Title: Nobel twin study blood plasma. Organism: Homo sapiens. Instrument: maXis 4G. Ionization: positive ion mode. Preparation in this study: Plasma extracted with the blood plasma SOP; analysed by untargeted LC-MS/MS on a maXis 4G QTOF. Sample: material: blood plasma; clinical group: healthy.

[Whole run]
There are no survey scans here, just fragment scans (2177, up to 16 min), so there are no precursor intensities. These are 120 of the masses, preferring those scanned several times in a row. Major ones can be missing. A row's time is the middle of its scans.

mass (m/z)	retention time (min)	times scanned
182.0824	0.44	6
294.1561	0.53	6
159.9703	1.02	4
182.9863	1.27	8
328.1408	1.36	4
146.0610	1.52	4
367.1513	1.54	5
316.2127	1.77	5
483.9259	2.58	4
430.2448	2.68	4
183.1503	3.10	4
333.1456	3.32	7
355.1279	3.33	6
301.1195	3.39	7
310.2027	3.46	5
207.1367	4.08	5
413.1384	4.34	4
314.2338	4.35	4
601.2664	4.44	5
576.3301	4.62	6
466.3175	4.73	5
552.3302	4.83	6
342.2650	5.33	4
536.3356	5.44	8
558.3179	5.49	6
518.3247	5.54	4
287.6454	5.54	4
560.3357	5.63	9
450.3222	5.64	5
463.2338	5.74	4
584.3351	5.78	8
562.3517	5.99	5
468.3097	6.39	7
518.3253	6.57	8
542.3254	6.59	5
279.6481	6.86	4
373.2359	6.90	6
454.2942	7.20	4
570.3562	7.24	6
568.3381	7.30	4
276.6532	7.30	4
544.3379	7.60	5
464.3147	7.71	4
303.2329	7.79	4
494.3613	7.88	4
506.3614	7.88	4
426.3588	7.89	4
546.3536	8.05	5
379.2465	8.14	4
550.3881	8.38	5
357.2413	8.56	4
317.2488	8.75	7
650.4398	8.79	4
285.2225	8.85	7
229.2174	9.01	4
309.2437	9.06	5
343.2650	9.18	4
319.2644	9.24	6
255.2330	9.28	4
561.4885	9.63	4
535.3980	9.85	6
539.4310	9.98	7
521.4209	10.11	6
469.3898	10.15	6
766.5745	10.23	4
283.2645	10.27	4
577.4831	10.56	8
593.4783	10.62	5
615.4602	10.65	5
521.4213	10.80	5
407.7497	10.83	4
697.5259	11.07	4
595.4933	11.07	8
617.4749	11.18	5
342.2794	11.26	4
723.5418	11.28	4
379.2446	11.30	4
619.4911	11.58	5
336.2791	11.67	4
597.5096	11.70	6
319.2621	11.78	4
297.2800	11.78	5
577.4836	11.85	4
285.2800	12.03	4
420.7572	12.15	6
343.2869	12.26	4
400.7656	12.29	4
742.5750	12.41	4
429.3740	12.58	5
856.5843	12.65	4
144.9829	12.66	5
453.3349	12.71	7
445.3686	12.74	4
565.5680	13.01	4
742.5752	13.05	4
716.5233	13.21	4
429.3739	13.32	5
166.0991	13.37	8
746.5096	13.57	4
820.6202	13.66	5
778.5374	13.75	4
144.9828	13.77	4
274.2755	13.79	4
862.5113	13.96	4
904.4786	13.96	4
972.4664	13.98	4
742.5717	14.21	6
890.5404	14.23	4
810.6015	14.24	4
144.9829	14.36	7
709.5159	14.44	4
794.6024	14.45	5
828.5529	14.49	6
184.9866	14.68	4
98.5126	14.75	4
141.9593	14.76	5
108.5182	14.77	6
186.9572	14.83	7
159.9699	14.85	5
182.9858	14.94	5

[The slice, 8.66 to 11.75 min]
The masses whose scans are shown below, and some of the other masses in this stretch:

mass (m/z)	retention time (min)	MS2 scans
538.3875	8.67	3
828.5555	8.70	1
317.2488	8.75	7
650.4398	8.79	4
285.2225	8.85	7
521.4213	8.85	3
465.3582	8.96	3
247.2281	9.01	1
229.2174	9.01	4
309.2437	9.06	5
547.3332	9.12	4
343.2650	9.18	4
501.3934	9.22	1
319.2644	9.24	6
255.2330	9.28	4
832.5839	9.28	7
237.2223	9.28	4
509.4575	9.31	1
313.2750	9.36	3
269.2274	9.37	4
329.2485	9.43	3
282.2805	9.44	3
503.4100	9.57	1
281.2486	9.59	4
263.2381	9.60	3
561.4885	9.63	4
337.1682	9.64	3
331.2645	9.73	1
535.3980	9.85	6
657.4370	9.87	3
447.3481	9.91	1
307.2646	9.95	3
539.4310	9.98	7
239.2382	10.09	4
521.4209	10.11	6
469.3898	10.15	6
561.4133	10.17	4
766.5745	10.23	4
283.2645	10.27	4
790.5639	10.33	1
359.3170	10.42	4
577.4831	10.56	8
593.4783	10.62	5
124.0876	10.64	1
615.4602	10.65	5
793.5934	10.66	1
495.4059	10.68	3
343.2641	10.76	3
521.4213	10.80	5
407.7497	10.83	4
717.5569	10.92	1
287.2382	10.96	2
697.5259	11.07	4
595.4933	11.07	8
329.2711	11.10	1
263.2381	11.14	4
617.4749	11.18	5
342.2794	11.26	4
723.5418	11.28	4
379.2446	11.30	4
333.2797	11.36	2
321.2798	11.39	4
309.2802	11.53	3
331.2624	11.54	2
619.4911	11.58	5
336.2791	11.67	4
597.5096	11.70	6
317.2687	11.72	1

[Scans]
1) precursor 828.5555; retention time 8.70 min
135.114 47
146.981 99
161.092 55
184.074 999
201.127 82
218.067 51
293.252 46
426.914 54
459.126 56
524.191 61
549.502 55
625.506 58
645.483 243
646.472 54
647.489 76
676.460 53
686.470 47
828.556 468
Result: Fragments: 201.127 C14H17O+, 184.074 C5H15NO4P+. Ion C48H79NO8P+, likely [M+H]+ of C48H78NO8P; structure open. Estimated probability 0.75. Likely class: Glycerophospholipids.

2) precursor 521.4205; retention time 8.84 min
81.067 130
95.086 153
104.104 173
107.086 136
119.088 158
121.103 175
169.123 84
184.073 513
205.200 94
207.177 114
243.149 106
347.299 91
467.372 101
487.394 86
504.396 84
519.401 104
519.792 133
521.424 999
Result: Precursor loses NH3 to 504.396. By mass alone: 107.086 C8H11+, 95.086 C7H11+. No confident formula. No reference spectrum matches.

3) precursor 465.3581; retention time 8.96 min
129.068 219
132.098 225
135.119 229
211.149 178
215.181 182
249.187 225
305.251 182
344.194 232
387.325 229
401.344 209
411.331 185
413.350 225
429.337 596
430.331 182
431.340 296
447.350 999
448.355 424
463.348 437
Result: Precursor loses H2O to 447.350, 2 H2O to 429.337, CH2O2 + H2O to 401.344. Assigned ions: 447.350 C28H47O4+, 429.337 C28H45O3+, 401.344 C27H45O2+, 305.251 C20H33O2+, 249.187 C16H25O2+, 215.181 C16H23+. Ion formula C28H49O5+; adduct and structure open.

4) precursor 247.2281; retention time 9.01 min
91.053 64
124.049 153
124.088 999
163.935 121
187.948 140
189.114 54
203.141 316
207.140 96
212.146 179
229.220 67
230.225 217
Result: Ion formula probably C14H31O3+. This ion alone may not settle the call.

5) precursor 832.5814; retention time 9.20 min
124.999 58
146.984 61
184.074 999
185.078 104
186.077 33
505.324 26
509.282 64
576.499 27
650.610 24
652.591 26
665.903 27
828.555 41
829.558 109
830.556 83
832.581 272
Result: Probably PC 40:7, C48H82NO8P, as [M+H]+. This scan alone may not settle the call. Estimated probability 0.84.

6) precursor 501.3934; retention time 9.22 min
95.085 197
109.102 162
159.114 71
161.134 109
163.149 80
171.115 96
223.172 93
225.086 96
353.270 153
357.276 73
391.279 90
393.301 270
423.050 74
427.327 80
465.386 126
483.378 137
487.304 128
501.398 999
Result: Ion formula probably C32H53O4+.

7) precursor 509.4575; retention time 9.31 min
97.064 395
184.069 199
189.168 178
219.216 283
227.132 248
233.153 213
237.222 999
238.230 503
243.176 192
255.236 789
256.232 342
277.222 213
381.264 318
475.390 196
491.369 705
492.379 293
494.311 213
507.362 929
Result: Fragments: 243.176 C17H23O+, 237.222 C16H29O+, 97.064 C6H9O+. Ion formula probably C32H61O4+.

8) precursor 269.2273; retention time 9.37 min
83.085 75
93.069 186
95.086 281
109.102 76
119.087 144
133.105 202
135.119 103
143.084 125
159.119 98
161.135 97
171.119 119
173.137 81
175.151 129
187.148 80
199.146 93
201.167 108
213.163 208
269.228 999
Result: Assigned product ions: 171.119 C13H15+, 119.087 C9H11+, 95.086 C7H11+. Ion formula probably C20H29+.

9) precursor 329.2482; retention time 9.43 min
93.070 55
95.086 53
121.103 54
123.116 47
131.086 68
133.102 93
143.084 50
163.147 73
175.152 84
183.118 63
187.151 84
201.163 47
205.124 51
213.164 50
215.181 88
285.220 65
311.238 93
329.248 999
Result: Precursor loses H2O to 311.238. Fragment formulas: 311.238 C22H31O+, 215.181 C16H23+, 183.118 C14H15+, 133.102 C10H13+, 131.086 C10H11+, 93.070 C7H9+. Ion formula C22H33O2+; adduct and structure open.

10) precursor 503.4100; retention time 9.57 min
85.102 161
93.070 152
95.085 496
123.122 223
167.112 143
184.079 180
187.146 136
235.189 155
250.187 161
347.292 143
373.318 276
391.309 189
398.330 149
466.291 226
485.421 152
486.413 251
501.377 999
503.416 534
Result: By mass alone: 95.085 C7H11+, 93.070 C7H9+, 85.102 C6H13+. No confident formula. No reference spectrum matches.

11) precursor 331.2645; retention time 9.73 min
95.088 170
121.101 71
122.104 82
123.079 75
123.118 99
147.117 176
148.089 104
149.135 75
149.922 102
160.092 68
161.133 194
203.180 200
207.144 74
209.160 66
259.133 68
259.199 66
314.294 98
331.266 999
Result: Fragments: 203.180 C15H23+, 161.133 C12H17+, 147.117 C11H15+, 123.118 C9H15+, 121.101 C9H13+. Ion formula C22H35O2+; adduct and structure open.

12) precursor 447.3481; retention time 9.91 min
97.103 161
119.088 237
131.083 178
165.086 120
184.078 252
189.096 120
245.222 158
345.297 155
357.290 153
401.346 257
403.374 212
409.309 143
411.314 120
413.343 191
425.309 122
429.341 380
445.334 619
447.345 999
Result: No confident formula. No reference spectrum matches.

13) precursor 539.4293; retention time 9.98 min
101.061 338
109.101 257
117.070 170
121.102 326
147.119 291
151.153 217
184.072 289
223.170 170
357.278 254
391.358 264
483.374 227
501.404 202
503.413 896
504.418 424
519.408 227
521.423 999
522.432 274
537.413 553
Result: Ion formula probably C32H59O6+. This scan alone may not settle the call.

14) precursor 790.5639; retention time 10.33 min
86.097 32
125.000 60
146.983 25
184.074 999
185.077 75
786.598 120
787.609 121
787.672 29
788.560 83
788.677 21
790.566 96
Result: Ion formula C42H81NO10P+; adduct and structure open. This scan alone may not settle the call. Estimated probability 0.90.

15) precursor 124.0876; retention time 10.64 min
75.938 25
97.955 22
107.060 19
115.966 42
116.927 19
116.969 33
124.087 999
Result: Precursor loses NH3 to 107.060. Ion formula probably C6H10N3+. This scan alone may not settle the call.

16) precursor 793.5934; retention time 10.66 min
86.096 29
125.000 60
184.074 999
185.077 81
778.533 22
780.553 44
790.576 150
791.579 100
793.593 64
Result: Probably PC O-38:6, C46H82NO7P, as [M+H]+. The selected precursor is its M+1 isotope peak. Estimated probability 0.81.

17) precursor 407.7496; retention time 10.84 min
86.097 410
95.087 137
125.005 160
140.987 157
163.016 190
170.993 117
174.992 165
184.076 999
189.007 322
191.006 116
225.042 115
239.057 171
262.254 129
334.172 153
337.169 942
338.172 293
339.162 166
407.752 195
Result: By mass alone: 95.087 C7H11+, 86.097 C5H12N+. No confident formula. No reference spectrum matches.

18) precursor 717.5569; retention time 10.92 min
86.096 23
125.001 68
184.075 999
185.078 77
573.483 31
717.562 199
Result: Assigned product ions: 184.075 C5H15NO4P+, 125.001 C2H6O4P+. Ion formula probably C39H78N2O7P+.

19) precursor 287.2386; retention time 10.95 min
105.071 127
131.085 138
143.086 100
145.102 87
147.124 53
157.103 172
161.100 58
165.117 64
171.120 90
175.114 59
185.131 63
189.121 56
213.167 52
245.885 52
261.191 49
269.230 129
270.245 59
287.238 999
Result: Precursor loses H2O to 269.230. Peaks explained: 131.085 C10H11+, 105.071 C8H9+. Ion formula C20H31O+; adduct and structure open. May be an in-source fragment.

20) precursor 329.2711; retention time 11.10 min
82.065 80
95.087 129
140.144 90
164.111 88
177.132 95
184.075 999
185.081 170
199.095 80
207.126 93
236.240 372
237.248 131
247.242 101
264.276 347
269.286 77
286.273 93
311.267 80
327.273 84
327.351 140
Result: By mass alone: 140.144 C9H18N+, 95.087 C7H11+. No confident formula. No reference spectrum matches.

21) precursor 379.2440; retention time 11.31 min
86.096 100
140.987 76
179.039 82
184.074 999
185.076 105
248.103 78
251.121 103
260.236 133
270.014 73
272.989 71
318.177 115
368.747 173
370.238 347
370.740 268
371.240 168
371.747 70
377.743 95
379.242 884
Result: By mass alone: 86.096 C5H12N+. No confident formula. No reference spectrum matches.

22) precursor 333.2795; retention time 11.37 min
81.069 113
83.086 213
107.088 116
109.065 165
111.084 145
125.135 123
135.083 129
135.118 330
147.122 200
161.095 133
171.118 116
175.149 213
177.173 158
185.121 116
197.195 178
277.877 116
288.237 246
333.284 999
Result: By mass alone: 135.118 C10H15+, 83.086 C6H11+. No confident formula. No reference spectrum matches.

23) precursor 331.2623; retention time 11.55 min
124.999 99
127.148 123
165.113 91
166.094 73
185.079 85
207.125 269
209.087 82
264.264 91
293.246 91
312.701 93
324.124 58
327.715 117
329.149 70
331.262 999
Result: Ion formula C20H36NaO2+; adduct and structure open. This ion alone may not settle the call.

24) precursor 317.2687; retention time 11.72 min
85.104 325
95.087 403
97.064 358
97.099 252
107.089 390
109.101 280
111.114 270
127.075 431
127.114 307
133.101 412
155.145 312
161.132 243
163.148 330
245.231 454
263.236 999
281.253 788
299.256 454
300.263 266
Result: Precursor loses 3 H2O to 263.236. Fragment formulas: 155.145 C10H19O+, 127.075 C7H11O2+, 109.101 C8H13+, 95.087 C7H11+. Ion formula probably C18H37O4+. Much of the strong signal is not assigned to this ion.

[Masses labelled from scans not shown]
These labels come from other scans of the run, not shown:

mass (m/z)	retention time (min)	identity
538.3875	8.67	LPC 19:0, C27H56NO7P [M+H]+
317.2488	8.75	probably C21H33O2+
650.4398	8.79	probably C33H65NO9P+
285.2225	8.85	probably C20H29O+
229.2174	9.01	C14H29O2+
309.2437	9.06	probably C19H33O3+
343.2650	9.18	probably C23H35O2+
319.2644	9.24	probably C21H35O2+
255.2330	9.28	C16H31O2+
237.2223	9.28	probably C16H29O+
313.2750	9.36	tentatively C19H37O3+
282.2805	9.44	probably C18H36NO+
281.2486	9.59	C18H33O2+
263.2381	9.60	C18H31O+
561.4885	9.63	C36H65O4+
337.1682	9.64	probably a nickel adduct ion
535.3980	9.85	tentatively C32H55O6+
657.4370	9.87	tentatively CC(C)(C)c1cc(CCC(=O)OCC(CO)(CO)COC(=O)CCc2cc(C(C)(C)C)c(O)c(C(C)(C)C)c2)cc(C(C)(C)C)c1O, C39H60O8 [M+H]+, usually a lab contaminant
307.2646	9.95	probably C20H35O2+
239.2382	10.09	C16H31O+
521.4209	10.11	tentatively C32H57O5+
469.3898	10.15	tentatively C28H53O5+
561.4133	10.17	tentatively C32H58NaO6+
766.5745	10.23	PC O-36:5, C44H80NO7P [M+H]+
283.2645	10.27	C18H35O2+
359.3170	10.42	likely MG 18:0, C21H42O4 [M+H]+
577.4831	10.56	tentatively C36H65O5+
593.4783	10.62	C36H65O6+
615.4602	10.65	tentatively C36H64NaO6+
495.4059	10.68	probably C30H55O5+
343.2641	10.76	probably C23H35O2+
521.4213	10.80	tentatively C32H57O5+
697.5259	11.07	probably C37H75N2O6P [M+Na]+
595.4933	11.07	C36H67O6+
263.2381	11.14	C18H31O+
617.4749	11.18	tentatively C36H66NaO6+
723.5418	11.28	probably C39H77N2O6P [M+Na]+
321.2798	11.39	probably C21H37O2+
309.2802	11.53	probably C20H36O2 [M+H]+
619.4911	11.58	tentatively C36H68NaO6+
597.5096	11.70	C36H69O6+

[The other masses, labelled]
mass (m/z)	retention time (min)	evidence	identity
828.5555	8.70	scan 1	probably C48H78NO8P [M+H]+
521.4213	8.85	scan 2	unlabelled
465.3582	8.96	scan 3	probably C28H49O5+
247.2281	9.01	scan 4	tentatively C14H31O3+
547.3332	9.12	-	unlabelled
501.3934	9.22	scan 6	tentatively C32H53O4+
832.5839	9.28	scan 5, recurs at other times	likely PC 40:7, C48H82NO8P [M+H]+ (perhaps background, or a peak's tail)
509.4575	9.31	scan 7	tentatively C32H61O4+
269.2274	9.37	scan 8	tentatively C20H29+
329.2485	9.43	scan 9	probably C22H33O2+
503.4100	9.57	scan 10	unlabelled
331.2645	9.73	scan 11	probably C22H35O2+
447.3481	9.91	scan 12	unlabelled
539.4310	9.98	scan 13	tentatively C32H59O6+
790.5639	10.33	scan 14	probably C42H81NO10P+
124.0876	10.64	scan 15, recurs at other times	tentatively C6H10N3+ (perhaps background, or a peak's tail)
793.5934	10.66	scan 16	perhaps an isotope peak of C46H83NO7P+
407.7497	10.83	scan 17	unlabelled
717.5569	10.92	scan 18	tentatively C39H78N2O7P+
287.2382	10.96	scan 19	probably C20H31O+
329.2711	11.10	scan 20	unlabelled
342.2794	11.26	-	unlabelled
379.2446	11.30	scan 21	unlabelled
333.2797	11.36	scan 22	unlabelled
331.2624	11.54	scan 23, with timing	probably [M+Na]+ of the molecule that gives 309.2802 (C20H36O2)
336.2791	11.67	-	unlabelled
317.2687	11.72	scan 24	tentatively C18H37O4+ (the spectrum may be mixed)

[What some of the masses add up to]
- At 11.53 min, 2 masses probably come from one molecule, C20H36O2: 309.2802 [M+H]+ and 331.2624 [M+Na]+.